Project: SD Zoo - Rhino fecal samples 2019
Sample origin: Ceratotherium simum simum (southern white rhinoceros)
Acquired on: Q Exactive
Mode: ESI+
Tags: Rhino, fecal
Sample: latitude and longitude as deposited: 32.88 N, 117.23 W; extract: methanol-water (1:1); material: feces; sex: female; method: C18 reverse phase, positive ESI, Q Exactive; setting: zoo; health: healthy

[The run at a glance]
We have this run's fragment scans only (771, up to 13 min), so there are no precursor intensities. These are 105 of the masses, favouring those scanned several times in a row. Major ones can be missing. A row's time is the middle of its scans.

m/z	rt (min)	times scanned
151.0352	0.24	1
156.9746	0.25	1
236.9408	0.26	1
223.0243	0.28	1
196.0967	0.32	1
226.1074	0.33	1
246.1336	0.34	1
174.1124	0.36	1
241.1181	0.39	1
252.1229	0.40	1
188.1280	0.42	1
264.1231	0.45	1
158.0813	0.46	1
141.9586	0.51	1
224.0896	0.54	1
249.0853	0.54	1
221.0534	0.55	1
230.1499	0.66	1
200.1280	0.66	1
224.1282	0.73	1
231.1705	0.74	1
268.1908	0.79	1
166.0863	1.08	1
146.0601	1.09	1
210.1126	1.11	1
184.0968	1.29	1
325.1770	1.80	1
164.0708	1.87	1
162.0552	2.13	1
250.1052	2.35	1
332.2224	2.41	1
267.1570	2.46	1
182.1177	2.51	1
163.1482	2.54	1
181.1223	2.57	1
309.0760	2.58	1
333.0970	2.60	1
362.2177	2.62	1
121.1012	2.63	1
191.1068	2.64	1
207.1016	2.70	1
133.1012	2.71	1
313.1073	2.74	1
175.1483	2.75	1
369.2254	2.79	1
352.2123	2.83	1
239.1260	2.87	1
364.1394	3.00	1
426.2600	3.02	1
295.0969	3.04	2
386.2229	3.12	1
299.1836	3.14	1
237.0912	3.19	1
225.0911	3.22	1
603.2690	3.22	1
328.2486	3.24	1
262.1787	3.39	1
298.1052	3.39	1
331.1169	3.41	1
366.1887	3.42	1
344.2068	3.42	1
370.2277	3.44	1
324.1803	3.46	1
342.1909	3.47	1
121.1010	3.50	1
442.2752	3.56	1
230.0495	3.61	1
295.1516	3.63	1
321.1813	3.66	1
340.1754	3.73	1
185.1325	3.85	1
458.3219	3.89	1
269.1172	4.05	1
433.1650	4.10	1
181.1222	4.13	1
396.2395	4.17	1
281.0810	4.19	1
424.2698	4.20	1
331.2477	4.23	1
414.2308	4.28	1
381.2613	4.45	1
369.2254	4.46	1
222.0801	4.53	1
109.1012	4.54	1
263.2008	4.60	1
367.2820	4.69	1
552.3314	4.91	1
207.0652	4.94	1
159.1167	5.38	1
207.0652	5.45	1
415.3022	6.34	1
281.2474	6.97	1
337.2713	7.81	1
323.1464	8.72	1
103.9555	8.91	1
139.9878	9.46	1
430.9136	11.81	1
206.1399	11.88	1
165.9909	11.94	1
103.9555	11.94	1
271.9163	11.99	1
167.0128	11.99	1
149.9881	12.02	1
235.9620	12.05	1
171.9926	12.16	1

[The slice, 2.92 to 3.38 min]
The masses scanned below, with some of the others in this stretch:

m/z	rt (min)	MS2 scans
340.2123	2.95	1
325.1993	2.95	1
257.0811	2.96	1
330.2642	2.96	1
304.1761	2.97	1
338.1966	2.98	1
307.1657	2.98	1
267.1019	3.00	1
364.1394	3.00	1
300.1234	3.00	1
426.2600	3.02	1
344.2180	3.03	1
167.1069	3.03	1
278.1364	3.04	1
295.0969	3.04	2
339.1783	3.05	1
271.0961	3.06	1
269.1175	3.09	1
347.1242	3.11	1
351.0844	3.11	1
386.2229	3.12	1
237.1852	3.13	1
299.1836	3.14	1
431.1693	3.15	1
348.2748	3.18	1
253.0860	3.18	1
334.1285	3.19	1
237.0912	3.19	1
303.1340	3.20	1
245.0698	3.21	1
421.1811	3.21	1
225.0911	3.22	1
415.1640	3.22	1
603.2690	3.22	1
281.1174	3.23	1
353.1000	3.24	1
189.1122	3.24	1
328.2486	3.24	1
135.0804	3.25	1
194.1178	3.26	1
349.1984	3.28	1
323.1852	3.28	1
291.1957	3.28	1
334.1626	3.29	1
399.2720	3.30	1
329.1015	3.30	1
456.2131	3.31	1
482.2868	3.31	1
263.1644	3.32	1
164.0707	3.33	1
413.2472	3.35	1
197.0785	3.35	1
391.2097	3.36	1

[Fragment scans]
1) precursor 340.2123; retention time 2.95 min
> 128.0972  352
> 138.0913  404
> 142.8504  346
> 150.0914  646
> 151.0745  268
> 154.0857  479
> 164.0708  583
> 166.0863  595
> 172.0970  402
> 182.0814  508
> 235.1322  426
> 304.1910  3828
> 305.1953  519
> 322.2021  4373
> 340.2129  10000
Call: Ion C18H30NO5+, likely [M+H]+ of C18H29NO5; structure open.
Peak formulas, by exact mass: 138.0913: C8H12NO+; 150.0914: C9H12NO+; 151.0745: C9H11O2+; 154.0857: C8H12NO2+; 164.0708: C9H10NO2+; 166.0863: C9H12NO2+; 172.0970: C8H14NO3+; 182.0814: C9H12NO3+; 235.1322: C14H19O3+; 304.1910: C18H26NO3+ (2 H2O lost); 322.2021: C18H28NO4+ (H2O lost); 340.2129: C18H30NO5+ precursor

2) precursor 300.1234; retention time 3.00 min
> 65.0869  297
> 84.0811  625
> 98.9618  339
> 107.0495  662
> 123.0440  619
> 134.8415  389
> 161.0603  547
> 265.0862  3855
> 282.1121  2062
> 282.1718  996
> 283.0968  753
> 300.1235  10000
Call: Composition C17H18NO4+; not identified further.
Peak formulas, by exact mass: 84.0811: C5H10N+; 107.0495: C7H7O+; 123.0440: C7H7O2+; 161.0603: C10H9O2+; 265.0862: C17H13O3+ (H2O + NH3 lost); 282.1121: C17H16NO3+ (H2O lost); 283.0968: C17H15O4+ (NH3 lost); 300.1235: C17H18NO4+ precursor

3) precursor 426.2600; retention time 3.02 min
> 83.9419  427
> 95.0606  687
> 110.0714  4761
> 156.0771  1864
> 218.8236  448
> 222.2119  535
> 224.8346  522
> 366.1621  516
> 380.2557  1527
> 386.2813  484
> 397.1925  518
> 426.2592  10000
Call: Ion C21H36N3O6+, likely [M+H]+ of C21H35N3O6; structure open. Likely class: Carboxylic acids and derivatives.
Peak formulas, by exact mass: 95.0606: C5H7N2+; 110.0714: C5H8N3+; 156.0771: C6H10N3O2+; 380.2557: C20H34N3O4+ (CH2O2 lost); 426.2592: C21H36N3O6+ precursor

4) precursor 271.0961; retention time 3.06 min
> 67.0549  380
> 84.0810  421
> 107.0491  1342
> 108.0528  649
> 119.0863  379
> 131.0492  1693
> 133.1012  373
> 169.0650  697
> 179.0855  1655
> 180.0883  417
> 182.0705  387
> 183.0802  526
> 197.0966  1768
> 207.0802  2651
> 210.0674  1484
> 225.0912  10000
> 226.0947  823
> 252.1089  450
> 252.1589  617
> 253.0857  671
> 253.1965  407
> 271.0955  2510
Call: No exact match. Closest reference: 3-phenyllactic acid, O=C(O)C(O)Cc1ccccc1 ([M+H]+ 167.0703), shifted by +104.0262 (+C7H4O). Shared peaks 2, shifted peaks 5. That gives C16H14O4 ([M+H]+). The scaffold is a hypothesis.
Peak formulas, by exact mass: 107.0491: C7H7O+; 131.0492: C9H7O+; 183.0802: C13H11O+ (C3H4O3 lost); 197.0966: C14H13O+ (C2H2O3 lost); 207.0802: C15H11O+ (CH2O2 + H2O lost); 225.0912: C15H13O2+ (CH2O2 lost); 253.0857: C16H13O3+ (H2O lost); 271.0955: C16H15O4+ precursor

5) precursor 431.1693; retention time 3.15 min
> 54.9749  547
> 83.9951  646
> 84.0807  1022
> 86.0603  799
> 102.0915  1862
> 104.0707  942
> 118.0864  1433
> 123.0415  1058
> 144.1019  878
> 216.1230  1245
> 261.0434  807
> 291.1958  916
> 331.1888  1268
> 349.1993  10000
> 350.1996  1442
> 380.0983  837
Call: By mass alone: 144.1019 C7H14NO2+, 118.0864 C5H12NO2+, 104.0707 C4H10NO2+, 102.0915 C5H12NO+, 86.0603 C4H8NO+, 84.0807 C5H10N+. Formula: undetermined. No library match.

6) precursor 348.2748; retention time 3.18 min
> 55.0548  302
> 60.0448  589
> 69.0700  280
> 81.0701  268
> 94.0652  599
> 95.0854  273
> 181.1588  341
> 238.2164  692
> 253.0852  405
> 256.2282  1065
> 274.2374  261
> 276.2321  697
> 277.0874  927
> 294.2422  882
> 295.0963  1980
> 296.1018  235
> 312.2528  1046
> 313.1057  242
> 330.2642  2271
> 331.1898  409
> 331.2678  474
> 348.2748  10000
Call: Ion C18H38NO5+, likely [M+H]+ of C18H37NO5; structure open.
Peak formulas, by exact mass: 55.0548: C4H7+; 60.0448: C2H6NO+; 69.0700: C5H9+; 81.0701: C6H9+; 94.0652: C6H8N+; 95.0854: C7H11+; 181.1588: C12H21O+; 238.2164: C15H28NO+; 256.2282: C15H30NO2+ (C3H8O3 lost); 274.2374: C15H32NO3+ (C3H6O2 lost); 276.2321: C18H30NO+; 294.2422: C18H32NO2+ (3 H2O lost); 312.2528: C18H34NO3+ (2 H2O lost); 330.2642: C18H36NO4+ (H2O lost); 348.2748: C18H38NO5+ precursor
Possible structures for C18H37NO5 [M+H]+ (probability): OCCCCCCCCCCCCC(O)C1NC(CO)C(O)C1O: 0.18; Broussonetine M, OCCCC(O)CCCCCCCCCC1NC(CO)C(O)C1O: 0.13; OCCCCC(O)CCCCCCCCC1NC(CO)C(O)C1O: 0.08; something else: 0.61

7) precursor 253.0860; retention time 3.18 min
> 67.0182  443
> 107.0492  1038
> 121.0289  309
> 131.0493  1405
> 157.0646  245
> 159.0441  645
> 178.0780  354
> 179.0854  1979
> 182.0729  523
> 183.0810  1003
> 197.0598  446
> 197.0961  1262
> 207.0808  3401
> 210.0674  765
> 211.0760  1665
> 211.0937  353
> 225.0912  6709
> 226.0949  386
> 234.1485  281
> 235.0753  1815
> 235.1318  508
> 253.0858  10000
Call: Composition C16H13O3+; not identified further.
Peak formulas, by exact mass: 67.0182: C4H3O+; 107.0492: C7H7O+; 121.0289: C7H5O2+; 131.0493: C9H7O+; 159.0441: C10H7O2+ (C6H6O lost); 179.0854: C14H11+ (C2H2O3 lost); 183.0810: C13H11O+ (C3H2O2 lost); 197.0598: C13H9O2+ (C3H4O lost); 197.0961: C14H13O+ (C2O2 lost); 207.0808: C15H11O+ (CH2O2 lost); 210.0674: C14H10O2+•; 211.0760: C14H11O2+ (C2H2O lost); 225.0912: C15H13O2+ (CO lost); 235.0753: C16H11O2+ (H2O lost); 253.0858: C16H13O3+ precursor

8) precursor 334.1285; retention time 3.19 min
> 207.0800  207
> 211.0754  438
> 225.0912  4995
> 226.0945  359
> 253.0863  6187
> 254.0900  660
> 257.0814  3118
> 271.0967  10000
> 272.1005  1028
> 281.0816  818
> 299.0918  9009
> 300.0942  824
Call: Ion C17H20NO6+, likely [M+NH4]+ of C17H16O6; structure open.
Peak formulas, by exact mass: 211.0754: C14H11O2+; 225.0912: C15H13O2+; 253.0863: C16H13O3+; 257.0814: C15H13O4+ (C2H7NO2 lost); 271.0967: C16H15O4+ (CH5NO2 lost); 281.0816: C17H13O4+ (2 H2O + NH3 lost); 299.0918: C17H15O5+ (H2O + NH3 lost)
Possible structures for C17H16O6 [M+NH4]+ (probability): O=C(O)Cc1cc(Cc2ccc(O)c(CC(=O)O)c2)ccc1O: 0.20; O=C(O)CCc1ccc(O)c(-c2cc(CC(=O)O)ccc2O)c1 (in silico): 0.04; something else: 0.76

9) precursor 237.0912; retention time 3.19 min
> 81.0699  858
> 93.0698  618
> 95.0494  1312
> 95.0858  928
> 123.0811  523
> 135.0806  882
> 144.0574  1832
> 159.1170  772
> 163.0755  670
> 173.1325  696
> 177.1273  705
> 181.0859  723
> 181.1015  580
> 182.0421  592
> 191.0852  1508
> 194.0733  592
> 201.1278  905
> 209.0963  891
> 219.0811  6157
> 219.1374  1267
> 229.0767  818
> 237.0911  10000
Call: Composition C16H13O2+; not identified further. Likely class: Naphthalenes.
Peak formulas, by exact mass: 95.0494: C6H7O+; 144.0574: C10H8O+•; 181.1015: C14H13+ (C2O2 lost); 191.0852: C15H11+ (CH2O2 lost); 209.0963: C15H13O+ (CO lost); 219.0811: C16H11O+ (H2O lost); 237.0911: C16H13O2+ precursor

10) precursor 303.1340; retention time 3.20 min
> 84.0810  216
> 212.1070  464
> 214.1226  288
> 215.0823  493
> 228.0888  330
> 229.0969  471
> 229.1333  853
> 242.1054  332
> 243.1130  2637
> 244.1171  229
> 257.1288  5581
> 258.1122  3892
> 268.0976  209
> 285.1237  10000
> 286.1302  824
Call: Ion C16H19N2O4+, likely [M+H]+ of C16H18N2O4; structure open.
Peak formulas, by exact mass: 212.1070: C14H14NO+ (C2H5NO3 lost); 215.0823: C12H11N2O2+ (C4H8O2 lost); 229.0969: C13H13N2O2+ (C3H6O2 lost); 229.1333: C14H17N2O+ (C2H2O3 lost); 243.1130: C14H15N2O2+ (C2H4O2 lost); 257.1288: C15H17N2O2+ (CH2O2 lost); 258.1122: C15H16NO3+ (CH3NO lost); 285.1237: C16H17N2O3+ (H2O lost)
Possible structures for C16H18N2O4 [M+H]+ (probability): C=CC1=C(C)C(=CC2=C(C)C(CCC(=O)O)C(=O)N2)NC1=O: 0.38; C=CC1=C(C)C(=O)NC1=CC1=C(C)C(CCC(=O)O)C(=O)N1: 0.35; something else: 0.27

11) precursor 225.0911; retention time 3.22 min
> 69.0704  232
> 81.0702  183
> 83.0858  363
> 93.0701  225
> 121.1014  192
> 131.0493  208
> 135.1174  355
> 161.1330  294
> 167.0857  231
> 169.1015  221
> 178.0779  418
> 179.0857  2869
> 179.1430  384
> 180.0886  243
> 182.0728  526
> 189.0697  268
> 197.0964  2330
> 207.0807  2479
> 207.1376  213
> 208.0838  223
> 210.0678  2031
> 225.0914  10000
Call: Composition C15H13O2+; not identified further.
Peak formulas, by exact mass: 93.0701: C7H9+; 131.0493: C9H7O+ (C6H6O lost); 167.0857: C13H11+ (C2H2O2 lost); 169.1015: C13H13+ (C2O2 lost); 178.0779: C14H10+•; 179.0857: C14H11+ (CH2O2 lost); 182.0728: C13H10O+•; 189.0697: C15H9+ (2 H2O lost); 197.0964: C14H13O+ (CO lost); 207.0807: C15H11O+ (H2O lost); 210.0678: C14H10O2+•; 225.0914: C15H13O2+ precursor

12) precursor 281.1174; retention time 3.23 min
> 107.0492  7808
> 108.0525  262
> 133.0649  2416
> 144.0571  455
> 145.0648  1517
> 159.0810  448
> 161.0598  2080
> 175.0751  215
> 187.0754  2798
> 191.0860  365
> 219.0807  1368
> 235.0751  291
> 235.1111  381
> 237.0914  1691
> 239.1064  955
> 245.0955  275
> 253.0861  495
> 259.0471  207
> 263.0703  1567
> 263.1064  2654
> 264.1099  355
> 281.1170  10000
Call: Composition C18H17O3+; not identified further.
Peak formulas, by exact mass: 107.0492: C7H7O+; 133.0649: C9H9O+; 145.0648: C10H9O+; 159.0810: C11H11O+; 161.0598: C10H9O2+; 187.0754: C12H11O2+ (C6H6O lost); 191.0860: C15H11+ (C3H6O3 lost); 219.0807: C16H11O+ (C2H6O2 lost); 235.1111: C17H15O+ (CH2O2 lost); 237.0914: C16H13O2+ (C2H4O lost); 239.1064: C16H15O2+ (C2H2O lost); 253.0861: C16H13O3+ (C2H4 lost); 263.1064: C18H15O2+ (H2O lost); 281.1170: C18H17O3+ precursor

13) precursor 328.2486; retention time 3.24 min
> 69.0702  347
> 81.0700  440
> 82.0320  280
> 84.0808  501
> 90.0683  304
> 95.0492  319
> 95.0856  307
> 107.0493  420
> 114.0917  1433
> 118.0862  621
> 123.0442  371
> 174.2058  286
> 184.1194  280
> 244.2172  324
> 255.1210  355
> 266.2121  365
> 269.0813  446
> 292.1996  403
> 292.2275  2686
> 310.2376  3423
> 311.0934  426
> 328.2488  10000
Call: Ion C18H34NO4+, likely [M+H]+ of C18H33NO4; structure open.
Peak formulas, by exact mass: 69.0702: C5H9+; 81.0700: C6H9+; 84.0808: C5H10N+; 95.0492: C6H7O+; 95.0856: C7H11+; 107.0493: C7H7O+; 114.0917: C6H12NO+; 118.0862: C5H12NO2+; 123.0442: C7H7O2+; 266.2121: C16H28NO2+ (C2H6O2 lost); 292.2275: C18H30NO2+ (2 H2O lost); 310.2376: C18H32NO3+ (H2O lost); 328.2488: C18H34NO4+ precursor

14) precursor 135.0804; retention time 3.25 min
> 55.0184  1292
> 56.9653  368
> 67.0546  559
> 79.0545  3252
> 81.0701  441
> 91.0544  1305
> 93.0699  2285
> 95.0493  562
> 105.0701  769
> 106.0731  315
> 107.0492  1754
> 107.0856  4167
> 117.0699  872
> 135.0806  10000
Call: Composition C9H11O+; not identified further.
Peak formulas, by exact mass: 55.0184: C3H3O+ (C6H8 lost); 67.0546: C5H7+ (C4H4O lost); 79.0545: C6H7+ (C3H4O lost); 81.0701: C6H9+ (C3H2O lost); 91.0544: C7H7+ (C2H4O lost); 93.0699: C7H9+ (C2H2O lost); 95.0493: C6H7O+ (C3H4 lost); 105.0701: C8H9+ (CH2O lost); 107.0492: C7H7O+ (C2H4 lost); 107.0856: C8H11+ (CO lost); 117.0699: C9H9+ (H2O lost); 135.0806: C9H11O+ precursor

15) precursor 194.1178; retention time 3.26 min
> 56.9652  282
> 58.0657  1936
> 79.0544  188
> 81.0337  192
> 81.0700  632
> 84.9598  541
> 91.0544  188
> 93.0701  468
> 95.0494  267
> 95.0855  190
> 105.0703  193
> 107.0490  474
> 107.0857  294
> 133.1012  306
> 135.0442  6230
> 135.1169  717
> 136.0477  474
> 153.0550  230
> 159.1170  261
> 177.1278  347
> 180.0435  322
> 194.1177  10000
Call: Composition C11H16NO2+; not identified further.
Peak formulas, by exact mass: 58.0657: C3H8N+; 81.0700: C6H9+; 93.0701: C7H9+; 95.0494: C6H7O+ (C5H9NO lost); 107.0490: C7H7O+ (C4H9NO lost); 107.0857: C8H11+ (C3H5NO2 lost); 133.1012: C10H13+ (CH3NO2 lost); 135.0442: C8H7O2+ (C3H9N lost); 135.1169: C10H15+ (CHNO2 lost); 194.1177: C11H16NO2+ precursor

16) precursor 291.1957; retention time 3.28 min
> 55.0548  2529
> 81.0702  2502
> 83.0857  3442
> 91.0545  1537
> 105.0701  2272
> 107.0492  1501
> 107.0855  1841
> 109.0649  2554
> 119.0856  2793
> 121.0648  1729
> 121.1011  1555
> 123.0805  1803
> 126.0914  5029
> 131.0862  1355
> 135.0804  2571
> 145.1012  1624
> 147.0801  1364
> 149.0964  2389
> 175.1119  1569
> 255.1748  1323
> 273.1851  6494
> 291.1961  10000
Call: Composition C18H27O3+; not identified further.
Peak formulas, by exact mass: 55.0548: C4H7+; 81.0702: C6H9+; 83.0857: C6H11+; 91.0545: C7H7+; 105.0701: C8H9+; 107.0492: C7H7O+; 107.0855: C8H11+; 109.0649: C7H9O+; 119.0856: C9H11+; 121.0648: C8H9O+; 121.1011: C9H13+; 123.0805: C8H11O+; 131.0862: C10H11+; 135.0804: C9H11O+; 145.1012: C11H13+; 147.0801: C10H11O+; 149.0964: C10H13O+; 175.1119: C12H15O+; 255.1748: C18H23O+ (2 H2O lost); 273.1851: C18H25O2+ (H2O lost); 291.1961: C18H27O3+ precursor

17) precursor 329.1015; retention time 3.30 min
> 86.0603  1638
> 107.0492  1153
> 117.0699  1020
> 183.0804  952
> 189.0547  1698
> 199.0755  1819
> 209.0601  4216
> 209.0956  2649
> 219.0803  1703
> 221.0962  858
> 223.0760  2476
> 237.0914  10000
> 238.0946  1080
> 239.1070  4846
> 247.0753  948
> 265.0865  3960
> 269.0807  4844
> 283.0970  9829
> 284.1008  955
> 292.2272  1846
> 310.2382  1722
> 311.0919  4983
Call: Ion C18H17O6+, likely [M+H]+ of C18H16O6; structure open.
Peak formulas, by exact mass: 107.0492: C7H7O+; 117.0699: C9H9+; 183.0804: C13H11O+; 189.0547: C11H9O3+; 199.0755: C13H11O2+; 209.0601: C14H9O2+; 209.0956: C15H13O+; 219.0803: C16H11O+; 221.0962: C16H13O+; 223.0760: C15H11O2+; 237.0914: C16H13O2+ (C2H4O4 lost); 239.1070: C16H15O2+ (C2H2O4 lost); 247.0753: C17H11O2+; 265.0865: C17H13O3+ (CH2O2 + H2O lost); 269.0807: C16H13O4+ (C2H4O2 lost); 283.0970: C17H15O4+ (CH2O2 lost); 311.0919: C18H15O5+ (H2O lost)

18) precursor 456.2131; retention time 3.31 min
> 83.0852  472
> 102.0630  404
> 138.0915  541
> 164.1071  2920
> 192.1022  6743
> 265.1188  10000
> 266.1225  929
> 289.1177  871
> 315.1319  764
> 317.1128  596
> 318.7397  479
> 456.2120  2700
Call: Composition C24H30N3O6+; not identified further.
Peak formulas, by exact mass: 83.0852: C6H11+; 138.0915: C8H12NO+; 164.1071: C10H14NO+; 192.1022: C11H14NO2+; 265.1188: C13H17N2O4+; 289.1177: C15H17N2O4+; 317.1128: C16H17N2O5+; 456.2120: C24H30N3O6+ precursor

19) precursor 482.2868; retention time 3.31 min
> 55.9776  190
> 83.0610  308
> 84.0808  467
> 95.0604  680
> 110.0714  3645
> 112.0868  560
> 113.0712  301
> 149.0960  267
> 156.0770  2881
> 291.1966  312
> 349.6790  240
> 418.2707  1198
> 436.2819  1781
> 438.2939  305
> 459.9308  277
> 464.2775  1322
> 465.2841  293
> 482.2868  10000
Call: Ion C24H40N3O7+, likely [M+H]+ of C24H39N3O7; structure open. Likely class: Carboxylic acids and derivatives.
Peak formulas, by exact mass: 83.0610: C4H7N2+; 84.0808: C5H10N+; 95.0604: C5H7N2+; 110.0714: C5H8N3+; 112.0868: C5H10N3+; 113.0712: C5H9N2O+; 149.0960: C10H13O+; 156.0770: C6H10N3O2+; 291.1966: C18H27O3+; 418.2707: C23H36N3O4+ (CH2O2 + H2O lost); 436.2819: C23H38N3O5+ (CH2O2 lost); 482.2868: C24H40N3O7+ precursor

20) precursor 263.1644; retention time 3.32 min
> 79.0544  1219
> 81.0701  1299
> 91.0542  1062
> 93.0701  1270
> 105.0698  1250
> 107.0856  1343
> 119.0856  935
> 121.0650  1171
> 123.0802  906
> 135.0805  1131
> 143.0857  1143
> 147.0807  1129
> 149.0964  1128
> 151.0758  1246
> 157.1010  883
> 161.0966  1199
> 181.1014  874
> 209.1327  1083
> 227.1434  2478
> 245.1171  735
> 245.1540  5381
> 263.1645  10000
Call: Composition C16H23O3+; not identified further.
Peak formulas, by exact mass: 79.0544: C6H7+; 81.0701: C6H9+; 91.0542: C7H7+; 93.0701: C7H9+; 105.0698: C8H9+; 107.0856: C8H11+; 119.0856: C9H11+; 121.0650: C8H9O+; 123.0802: C8H11O+; 135.0805: C9H11O+; 143.0857: C11H11+; 147.0807: C10H11O+; 149.0964: C10H13O+; 151.0758: C9H11O2+; 157.1010: C12H13+; 161.0966: C11H13O+; 181.1014: C14H13+; 209.1327: C16H17+ (3 H2O lost); 227.1434: C16H19O+ (2 H2O lost); 245.1540: C16H21O2+ (H2O lost); 263.1645: C16H23O3+ precursor

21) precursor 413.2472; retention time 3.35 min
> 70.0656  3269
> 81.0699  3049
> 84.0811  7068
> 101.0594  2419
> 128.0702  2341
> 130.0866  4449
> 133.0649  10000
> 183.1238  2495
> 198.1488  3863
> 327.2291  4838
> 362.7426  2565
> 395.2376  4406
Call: Precursor loses H2O to 395.2376. By mass alone: 130.0866 C6H12NO2+, 128.0702 C6H10NO2+, 101.0594 C5H9O2+, 84.0811 C5H10N+, 81.0699 C6H9+, 70.0656 C4H8N+. Possible markers: 84.0811 (lysine or pipecolate immonium), 70.0656 (proline immonium). Formula: undetermined. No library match.

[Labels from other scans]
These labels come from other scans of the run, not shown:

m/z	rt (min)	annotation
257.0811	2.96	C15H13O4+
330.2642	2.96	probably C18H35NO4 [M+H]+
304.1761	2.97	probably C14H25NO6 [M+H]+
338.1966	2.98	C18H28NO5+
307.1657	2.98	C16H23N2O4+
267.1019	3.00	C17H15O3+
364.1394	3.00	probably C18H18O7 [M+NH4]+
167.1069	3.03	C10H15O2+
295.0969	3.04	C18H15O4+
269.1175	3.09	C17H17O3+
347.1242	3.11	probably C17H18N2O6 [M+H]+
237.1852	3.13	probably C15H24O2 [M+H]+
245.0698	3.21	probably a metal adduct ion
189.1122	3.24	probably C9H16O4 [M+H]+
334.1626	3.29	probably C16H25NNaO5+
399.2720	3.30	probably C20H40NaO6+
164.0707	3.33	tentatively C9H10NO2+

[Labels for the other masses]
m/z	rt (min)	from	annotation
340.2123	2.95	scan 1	probably C18H29NO5 [M+H]+
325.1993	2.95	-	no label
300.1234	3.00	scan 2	C17H18NO4+
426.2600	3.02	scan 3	probably C21H35N3O6 [M+H]+
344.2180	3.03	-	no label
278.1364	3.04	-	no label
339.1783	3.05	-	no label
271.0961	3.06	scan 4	probably C16H14O4 [M+H]+
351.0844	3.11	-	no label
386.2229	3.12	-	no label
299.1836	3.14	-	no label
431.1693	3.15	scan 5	no label
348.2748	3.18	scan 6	probably C18H37NO5 [M+H]+
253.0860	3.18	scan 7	C16H13O3+
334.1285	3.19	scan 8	probably C17H16O6 [M+NH4]+
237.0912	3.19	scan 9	C16H13O2+
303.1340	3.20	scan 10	probably C16H18N2O4 [M+H]+
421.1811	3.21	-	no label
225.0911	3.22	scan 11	C15H13O2+
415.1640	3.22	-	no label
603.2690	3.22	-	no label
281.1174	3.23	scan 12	C18H17O3+
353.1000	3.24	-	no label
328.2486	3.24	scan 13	probably C18H33NO4 [M+H]+
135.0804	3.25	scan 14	C9H11O+
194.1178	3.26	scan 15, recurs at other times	C11H16NO2+ (perhaps background, or a peak's tail)
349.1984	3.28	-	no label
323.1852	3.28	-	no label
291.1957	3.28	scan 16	C18H27O3+
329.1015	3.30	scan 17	probably C18H16O6 [M+H]+
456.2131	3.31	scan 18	C24H30N3O6+
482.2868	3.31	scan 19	probably C24H39N3O7 [M+H]+
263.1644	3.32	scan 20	C16H23O3+
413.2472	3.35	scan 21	no label
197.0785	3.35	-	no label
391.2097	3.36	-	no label